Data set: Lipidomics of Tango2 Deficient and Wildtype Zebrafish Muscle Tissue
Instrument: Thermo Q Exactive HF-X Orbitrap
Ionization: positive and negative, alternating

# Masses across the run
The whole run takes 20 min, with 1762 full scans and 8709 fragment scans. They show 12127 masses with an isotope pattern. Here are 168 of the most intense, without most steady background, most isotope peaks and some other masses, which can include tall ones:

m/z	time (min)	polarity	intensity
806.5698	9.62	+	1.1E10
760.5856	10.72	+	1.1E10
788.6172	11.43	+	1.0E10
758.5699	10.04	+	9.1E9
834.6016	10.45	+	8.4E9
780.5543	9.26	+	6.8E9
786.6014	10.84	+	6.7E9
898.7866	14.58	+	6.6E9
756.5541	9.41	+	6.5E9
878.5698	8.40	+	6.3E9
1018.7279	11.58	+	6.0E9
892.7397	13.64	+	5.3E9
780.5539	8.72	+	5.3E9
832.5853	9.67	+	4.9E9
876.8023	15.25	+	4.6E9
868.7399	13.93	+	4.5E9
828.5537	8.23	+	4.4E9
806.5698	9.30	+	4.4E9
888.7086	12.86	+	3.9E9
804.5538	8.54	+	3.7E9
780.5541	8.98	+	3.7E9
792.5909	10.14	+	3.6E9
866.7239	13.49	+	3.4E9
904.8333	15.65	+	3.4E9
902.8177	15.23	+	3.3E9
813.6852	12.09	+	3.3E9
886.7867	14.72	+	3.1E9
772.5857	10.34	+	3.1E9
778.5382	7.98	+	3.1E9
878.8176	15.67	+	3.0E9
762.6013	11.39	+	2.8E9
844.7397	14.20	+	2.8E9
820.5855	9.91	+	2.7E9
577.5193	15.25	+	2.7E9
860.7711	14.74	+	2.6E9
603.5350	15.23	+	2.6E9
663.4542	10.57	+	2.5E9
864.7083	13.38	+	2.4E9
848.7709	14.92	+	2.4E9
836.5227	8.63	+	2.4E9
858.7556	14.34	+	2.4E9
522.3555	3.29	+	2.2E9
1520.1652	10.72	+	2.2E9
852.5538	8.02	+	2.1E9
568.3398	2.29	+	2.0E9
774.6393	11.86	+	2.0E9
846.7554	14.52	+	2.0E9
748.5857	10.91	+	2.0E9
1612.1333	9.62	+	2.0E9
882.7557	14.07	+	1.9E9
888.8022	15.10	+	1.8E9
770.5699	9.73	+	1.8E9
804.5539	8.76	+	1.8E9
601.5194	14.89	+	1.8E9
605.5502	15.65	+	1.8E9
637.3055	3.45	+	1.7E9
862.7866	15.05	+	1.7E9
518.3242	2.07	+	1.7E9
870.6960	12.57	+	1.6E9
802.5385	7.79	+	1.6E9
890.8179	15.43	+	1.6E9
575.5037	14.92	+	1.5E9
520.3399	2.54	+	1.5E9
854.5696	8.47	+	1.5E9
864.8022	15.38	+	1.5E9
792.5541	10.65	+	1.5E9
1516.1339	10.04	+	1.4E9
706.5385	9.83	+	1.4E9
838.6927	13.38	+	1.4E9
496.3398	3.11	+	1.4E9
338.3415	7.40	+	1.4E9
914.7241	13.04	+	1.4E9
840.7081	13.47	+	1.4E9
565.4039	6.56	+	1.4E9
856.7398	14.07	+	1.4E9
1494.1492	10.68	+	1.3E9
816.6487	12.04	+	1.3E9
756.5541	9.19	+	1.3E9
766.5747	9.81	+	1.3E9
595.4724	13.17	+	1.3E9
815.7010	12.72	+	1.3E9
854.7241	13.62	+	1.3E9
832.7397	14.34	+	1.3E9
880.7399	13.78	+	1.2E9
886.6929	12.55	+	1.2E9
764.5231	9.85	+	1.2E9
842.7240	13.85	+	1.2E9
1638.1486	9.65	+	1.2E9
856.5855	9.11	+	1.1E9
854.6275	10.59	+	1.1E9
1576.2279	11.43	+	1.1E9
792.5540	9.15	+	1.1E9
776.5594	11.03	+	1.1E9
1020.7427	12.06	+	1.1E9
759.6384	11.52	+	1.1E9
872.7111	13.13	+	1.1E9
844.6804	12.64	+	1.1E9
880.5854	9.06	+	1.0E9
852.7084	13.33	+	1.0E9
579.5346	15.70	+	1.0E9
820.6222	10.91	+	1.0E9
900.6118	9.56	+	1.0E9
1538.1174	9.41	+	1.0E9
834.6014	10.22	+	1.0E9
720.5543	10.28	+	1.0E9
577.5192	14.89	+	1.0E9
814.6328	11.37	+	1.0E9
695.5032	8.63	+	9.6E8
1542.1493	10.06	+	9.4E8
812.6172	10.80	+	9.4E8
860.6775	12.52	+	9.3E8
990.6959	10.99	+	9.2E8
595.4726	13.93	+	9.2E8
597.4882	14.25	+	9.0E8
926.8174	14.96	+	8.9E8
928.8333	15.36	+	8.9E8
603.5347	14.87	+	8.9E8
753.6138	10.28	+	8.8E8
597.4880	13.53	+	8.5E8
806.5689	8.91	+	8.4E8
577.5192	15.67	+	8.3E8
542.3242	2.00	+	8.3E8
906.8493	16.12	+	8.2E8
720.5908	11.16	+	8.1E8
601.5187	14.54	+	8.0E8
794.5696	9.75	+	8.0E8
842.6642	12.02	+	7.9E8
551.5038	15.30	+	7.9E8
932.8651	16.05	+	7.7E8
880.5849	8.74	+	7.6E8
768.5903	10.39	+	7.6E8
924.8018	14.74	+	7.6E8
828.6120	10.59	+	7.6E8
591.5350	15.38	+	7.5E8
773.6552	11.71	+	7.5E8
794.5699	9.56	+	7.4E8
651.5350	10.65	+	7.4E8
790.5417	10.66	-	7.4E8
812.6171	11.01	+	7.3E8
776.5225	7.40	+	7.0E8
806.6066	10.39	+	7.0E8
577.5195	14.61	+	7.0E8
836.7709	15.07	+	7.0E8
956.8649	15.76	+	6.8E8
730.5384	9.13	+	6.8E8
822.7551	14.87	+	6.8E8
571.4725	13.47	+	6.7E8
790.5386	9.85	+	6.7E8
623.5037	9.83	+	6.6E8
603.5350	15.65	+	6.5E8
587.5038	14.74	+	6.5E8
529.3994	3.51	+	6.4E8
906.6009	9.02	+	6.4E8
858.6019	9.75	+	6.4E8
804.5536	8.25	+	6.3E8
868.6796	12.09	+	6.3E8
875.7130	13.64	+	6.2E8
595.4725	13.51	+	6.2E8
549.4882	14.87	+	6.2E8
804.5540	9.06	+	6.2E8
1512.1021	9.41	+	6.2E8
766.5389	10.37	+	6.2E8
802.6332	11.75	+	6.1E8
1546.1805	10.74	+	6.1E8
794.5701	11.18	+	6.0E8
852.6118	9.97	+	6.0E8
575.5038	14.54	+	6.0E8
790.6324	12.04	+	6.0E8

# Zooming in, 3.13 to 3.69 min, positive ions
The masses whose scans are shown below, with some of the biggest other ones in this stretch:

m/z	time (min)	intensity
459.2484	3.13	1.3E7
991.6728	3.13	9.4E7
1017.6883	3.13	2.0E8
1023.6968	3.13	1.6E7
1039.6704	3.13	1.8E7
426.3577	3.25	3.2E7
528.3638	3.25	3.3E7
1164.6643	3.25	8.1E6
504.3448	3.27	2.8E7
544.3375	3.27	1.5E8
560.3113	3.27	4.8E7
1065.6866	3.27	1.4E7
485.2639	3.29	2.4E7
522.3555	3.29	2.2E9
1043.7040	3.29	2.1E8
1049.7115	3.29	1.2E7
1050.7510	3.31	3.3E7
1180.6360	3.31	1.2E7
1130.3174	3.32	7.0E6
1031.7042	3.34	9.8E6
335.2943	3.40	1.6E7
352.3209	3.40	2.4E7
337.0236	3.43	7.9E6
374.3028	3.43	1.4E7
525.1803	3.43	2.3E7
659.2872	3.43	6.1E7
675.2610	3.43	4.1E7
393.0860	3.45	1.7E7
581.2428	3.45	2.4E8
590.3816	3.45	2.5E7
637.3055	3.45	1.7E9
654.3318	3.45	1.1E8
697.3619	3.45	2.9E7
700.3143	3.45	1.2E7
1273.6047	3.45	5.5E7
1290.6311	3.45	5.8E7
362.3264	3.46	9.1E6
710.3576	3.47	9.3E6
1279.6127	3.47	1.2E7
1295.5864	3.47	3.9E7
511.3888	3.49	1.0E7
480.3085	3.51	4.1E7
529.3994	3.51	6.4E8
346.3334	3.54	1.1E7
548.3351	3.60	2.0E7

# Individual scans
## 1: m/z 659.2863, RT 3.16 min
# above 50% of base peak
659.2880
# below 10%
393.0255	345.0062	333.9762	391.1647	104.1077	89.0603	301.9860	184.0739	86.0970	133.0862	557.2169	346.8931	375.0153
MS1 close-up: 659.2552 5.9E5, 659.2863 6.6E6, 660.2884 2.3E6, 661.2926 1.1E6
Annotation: Low-mass fragments fit 104.1077 C5H14NO+, 89.0603 C4H9O2+, 86.0970 C5H12N+.

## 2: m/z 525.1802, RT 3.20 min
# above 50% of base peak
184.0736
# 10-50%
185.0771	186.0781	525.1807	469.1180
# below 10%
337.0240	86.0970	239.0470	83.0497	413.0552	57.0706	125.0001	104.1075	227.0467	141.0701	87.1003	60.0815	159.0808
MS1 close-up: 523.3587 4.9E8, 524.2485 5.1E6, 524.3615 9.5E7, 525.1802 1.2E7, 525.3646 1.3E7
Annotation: Low-mass fragments fit 86.0970 C5H12N+, 83.0497 C5H7O+. The spectrum may be mixed.

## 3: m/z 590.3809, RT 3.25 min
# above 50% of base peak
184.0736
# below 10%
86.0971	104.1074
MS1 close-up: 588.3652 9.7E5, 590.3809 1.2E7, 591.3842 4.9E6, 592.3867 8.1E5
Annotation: Lipid PC 22:2 (C30H56NO8P, [M+H]+); chains and positions are not fixed.

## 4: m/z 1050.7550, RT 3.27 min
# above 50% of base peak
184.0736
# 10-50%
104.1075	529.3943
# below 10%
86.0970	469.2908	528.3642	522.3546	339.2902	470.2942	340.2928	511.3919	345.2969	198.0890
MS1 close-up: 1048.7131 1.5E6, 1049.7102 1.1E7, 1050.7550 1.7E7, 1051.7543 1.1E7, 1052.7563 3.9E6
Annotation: Low-mass fragments fit 104.1075 C5H14NO+, 86.0970 C5H12N+.

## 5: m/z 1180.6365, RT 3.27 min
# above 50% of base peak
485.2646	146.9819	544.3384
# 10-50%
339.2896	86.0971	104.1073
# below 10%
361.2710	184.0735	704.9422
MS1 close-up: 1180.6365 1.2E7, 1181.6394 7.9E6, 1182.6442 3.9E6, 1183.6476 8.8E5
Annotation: Low-mass fragments fit 104.1073 C5H14NO+, 86.0971 C5H12N+.

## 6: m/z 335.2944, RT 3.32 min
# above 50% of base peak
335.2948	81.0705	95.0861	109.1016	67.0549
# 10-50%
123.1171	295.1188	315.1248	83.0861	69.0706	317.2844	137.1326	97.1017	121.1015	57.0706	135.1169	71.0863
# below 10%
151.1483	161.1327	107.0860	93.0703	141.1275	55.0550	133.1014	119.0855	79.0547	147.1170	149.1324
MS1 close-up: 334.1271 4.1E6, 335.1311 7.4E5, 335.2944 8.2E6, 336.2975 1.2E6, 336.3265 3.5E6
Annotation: Ion formula C22H39O2+; adduct and structure open.

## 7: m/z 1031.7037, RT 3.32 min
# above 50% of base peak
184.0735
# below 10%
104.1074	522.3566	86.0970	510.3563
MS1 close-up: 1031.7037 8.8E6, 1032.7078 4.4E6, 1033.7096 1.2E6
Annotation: Low-mass fragments fit 104.1074 C5H14NO+, 86.0970 C5H12N+.

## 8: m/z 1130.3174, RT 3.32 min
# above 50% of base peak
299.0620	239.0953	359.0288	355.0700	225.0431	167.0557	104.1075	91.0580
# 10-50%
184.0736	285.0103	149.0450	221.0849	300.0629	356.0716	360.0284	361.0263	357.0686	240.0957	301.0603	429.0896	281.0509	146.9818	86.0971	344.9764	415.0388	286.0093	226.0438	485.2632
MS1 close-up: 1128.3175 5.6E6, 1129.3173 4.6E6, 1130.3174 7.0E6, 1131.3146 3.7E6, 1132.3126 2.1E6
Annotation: Low-mass fragments fit 104.1075 C5H14NO+, 86.0971 C5H12N+.

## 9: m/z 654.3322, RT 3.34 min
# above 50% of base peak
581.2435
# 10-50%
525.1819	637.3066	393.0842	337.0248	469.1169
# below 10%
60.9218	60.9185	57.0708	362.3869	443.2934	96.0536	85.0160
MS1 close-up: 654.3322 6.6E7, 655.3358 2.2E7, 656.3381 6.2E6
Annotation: Neutral losses: NH3 to 637.3066. Ion formula probably C33H54NO8P2+.
Possible structures for C33H50O8P2 [M+NH4]+ (probability): CC(C)(C)c1ccc(OP2(=O)OCC3(CO2)COP(=O)(Oc2ccc(C(C)(C)C)cc2C(C)(C)C)OC3)c(C(C)(C)C)c1 33%; none of these 67%

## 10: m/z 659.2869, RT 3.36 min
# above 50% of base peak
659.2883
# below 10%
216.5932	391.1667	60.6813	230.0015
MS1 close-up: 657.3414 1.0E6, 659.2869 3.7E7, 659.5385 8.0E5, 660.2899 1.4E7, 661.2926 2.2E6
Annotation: Elutes with scan 9, and together they fit one molecule, C33H50O8P2, as [M+NH4]+ there and [M+Na]+ here. That would make the ion C33H50NaO8P2+.

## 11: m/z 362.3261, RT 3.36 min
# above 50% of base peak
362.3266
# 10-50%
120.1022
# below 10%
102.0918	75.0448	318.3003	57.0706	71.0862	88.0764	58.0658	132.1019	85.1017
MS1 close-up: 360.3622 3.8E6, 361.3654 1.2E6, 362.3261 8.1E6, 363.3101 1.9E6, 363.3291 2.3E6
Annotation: Ion formula C20H44NO4+; adduct and structure open.

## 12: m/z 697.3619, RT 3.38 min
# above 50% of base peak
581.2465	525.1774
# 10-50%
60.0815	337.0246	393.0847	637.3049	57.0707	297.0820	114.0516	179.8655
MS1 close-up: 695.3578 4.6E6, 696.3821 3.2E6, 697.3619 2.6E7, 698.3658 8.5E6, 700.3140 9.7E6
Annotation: Low-mass fragments fit 60.0815 C3H10N+, 57.0707 C4H9+.

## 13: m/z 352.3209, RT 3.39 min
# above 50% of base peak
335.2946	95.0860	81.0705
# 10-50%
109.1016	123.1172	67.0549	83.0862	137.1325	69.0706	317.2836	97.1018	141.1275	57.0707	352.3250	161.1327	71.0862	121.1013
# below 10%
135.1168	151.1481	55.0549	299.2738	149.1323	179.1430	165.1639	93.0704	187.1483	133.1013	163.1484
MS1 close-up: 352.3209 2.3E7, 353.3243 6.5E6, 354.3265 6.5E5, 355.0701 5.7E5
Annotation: Neutral losses: NH3 to 335.2946, H2O + NH3 to 317.2836. Tentatively the lipid FA 22:3 (C22H38O2, [M+NH4]+).

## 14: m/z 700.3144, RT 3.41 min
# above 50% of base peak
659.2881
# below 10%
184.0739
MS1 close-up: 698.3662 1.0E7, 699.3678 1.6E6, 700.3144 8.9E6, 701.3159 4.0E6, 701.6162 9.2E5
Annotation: Ranked ion formulas (unconfirmed): C44H43N3NaO4+ 0.26.

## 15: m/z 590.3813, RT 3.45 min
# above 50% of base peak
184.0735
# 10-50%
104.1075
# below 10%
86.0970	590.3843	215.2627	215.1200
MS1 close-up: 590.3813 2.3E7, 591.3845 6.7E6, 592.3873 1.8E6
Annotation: Ion formula C30H57NO8P+; adduct and structure open.

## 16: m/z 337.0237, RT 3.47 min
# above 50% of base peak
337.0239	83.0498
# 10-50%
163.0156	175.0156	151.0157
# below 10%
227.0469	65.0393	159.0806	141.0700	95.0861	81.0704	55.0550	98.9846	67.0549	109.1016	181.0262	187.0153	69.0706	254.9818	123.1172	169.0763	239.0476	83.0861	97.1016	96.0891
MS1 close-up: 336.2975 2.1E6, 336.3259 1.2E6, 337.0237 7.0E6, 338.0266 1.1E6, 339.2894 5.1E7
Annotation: Comes out with scan 9, which has this ion among its fragments, so it may be a piece formed before the scan. Going by this scan only: Low-mass fragments fit 95.0861 C7H11+, 83.0498 C5H7O+, 81.0704 C6H9+, 65.0393 C5H5+, 55.0550 C4H7+. Ranked ion formulas (unconfirmed): C11H15O8P2+ 0.52.

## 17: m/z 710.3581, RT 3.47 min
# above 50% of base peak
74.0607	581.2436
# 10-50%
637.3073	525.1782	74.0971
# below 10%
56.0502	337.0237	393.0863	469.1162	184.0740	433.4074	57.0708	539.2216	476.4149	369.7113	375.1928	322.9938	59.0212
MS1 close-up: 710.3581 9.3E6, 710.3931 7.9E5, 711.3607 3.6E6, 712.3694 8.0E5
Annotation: Low-mass fragments fit 74.0971 C4H12N+, 74.0607 C3H8NO+, 56.0502 C3H6N+.

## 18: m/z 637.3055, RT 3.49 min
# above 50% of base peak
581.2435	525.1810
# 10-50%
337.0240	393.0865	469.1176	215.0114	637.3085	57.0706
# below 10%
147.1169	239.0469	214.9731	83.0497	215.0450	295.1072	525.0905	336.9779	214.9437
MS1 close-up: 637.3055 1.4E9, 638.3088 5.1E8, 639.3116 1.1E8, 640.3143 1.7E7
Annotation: Appears at about the same time as scan 9, and together they fit one molecule, C33H50O8P2, as [M+NH4]+ there and [M+H]+ here. So this ion is probably C33H51O8P2+.

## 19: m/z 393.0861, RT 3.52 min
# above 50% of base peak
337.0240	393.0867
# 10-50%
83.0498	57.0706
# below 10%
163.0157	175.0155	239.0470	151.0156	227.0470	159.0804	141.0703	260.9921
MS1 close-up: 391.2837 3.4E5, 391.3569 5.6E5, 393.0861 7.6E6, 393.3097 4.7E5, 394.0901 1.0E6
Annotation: Neutral losses: C4H8 to 337.0240. Low-mass fragments fit 83.0498 C5H7O+, 57.0706 C4H9+.

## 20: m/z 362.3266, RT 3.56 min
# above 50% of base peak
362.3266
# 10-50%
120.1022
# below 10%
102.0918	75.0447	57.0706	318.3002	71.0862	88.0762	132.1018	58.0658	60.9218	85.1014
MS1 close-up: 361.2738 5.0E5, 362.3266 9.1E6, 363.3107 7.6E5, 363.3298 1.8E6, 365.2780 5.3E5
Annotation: Ion formula C20H44NO4+; adduct and structure open.

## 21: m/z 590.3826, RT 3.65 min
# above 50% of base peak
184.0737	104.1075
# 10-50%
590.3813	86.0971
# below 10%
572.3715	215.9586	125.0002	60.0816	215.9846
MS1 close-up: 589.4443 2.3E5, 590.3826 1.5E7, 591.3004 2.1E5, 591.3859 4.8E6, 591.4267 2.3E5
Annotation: Likely formula C30H56NO8P ([M+H]+, ion C30H57NO8P+).
Possible structures for C30H56NO8P [M+H]+ (probability): CCCCCc1oc(CCCCCCCCCCC(=O)OCC(O)COP(=O)([O-])OCC[N+](C)(C)C)c(C)c1C (in silico) 14%; CCCCCc1oc(CCCCCCCCCCC(=O)OC(CO)COP(=O)([O-])OCC[N+](C)(C)C)c(C)c1C (in silico) 6%; none of these 80%

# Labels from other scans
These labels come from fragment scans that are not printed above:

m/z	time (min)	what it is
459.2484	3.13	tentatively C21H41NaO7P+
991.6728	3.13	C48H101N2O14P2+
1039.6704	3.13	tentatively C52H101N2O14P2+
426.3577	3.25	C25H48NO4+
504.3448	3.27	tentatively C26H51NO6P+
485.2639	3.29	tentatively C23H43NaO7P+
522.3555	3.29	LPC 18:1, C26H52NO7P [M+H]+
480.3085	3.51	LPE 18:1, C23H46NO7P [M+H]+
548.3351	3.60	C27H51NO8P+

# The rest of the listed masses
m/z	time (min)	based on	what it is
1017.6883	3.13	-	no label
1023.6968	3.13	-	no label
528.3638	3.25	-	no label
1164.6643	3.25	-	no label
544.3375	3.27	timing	probably [M+Na]+ of the molecule that gives 522.3555 (LPC 18:1)
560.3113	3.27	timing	probably [M+K]+ of the molecule that gives 522.3555 (LPC 18:1)
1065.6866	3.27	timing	probably [2M+Na]+ of the molecule that gives 522.3555 (LPC 18:1)
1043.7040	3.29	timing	probably [2M+H]+ of the molecule that gives 522.3555 (LPC 18:1)
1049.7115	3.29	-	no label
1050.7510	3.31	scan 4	no label
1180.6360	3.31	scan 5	no label
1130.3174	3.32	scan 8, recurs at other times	no label (perhaps background, or a peak's tail)
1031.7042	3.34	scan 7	no label
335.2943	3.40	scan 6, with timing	probably [M+H]+ of the molecule that gives 352.3209 (tentatively FA 22:3)
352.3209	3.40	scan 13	tentatively FA 22:3, C22H38O2 [M+NH4]+
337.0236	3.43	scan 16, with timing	probably an in-source fragment of the molecule that gives 637.3055 (tentatively C33H50O8P2)
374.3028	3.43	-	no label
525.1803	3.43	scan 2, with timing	probably an in-source fragment of the molecule that gives 637.3055 (tentatively C33H50O8P2)
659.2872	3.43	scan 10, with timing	probably [M+Na]+ of the molecule that gives 637.3055 (tentatively C33H50O8P2)
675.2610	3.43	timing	probably [M+K]+ of the molecule that gives 637.3055 (tentatively C33H50O8P2)
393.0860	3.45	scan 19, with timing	probably an in-source fragment of the molecule that gives 637.3055 (tentatively C33H50O8P2)
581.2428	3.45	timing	probably an in-source fragment of the molecule that gives 637.3055 (tentatively C33H50O8P2)
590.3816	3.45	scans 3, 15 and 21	PC 22:2, C30H56NO8P [M+H]+
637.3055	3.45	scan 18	tentatively C33H51O8P2+, which with 659.2872, 654.3318, 675.2610, 1273.6047, 1295.5864, 1290.6311, 337.0236, 393.0860, 525.1803 and 581.2428 fits [M+H]+ of C33H50O8P2
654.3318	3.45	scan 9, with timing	probably [M+NH4]+ of the molecule that gives 637.3055 (tentatively C33H50O8P2)
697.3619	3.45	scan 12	no label
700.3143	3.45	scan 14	no label
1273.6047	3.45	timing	probably [2M+H]+ of the molecule that gives 637.3055 (tentatively C33H50O8P2)
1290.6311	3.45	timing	probably [2M+NH4]+ of the molecule that gives 637.3055 (tentatively C33H50O8P2)
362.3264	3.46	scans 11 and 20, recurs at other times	C20H44NO4+ (perhaps background, or a peak's tail)
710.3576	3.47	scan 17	no label
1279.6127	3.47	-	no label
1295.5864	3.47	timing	probably [2M+Na]+ of the molecule that gives 637.3055 (tentatively C33H50O8P2)
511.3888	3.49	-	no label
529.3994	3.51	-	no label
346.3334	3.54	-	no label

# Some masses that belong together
- At 3.29 min, 5 masses probably come from one molecule, LPC 18:1 (C26H52NO7P): 522.3555 [M+H]+, 544.3375 [M+Na]+, 560.3113 [M+K]+, 1043.7040 [2M+H]+ and 1065.6866 [2M+Na]+.
- At 3.40 min, 2 masses probably come from one molecule, tentatively FA 22:3 (C22H38O2): 352.3209 [M+NH4]+ and 335.2943 [M+H]+.
- At 3.45 min, 11 masses probably come from one molecule, C33H50O8P2: 637.3055 [M+H]+, 659.2872 [M+Na]+, 654.3318 [M+NH4]+, 675.2610 [M+K]+, 1273.6047 [2M+H]+, 1295.5864 [2M+Na]+, 1290.6311 [2M+NH4]+, 337.0236 fragment, 393.0860 fragment, 525.1803 fragment and 581.2428 fragment.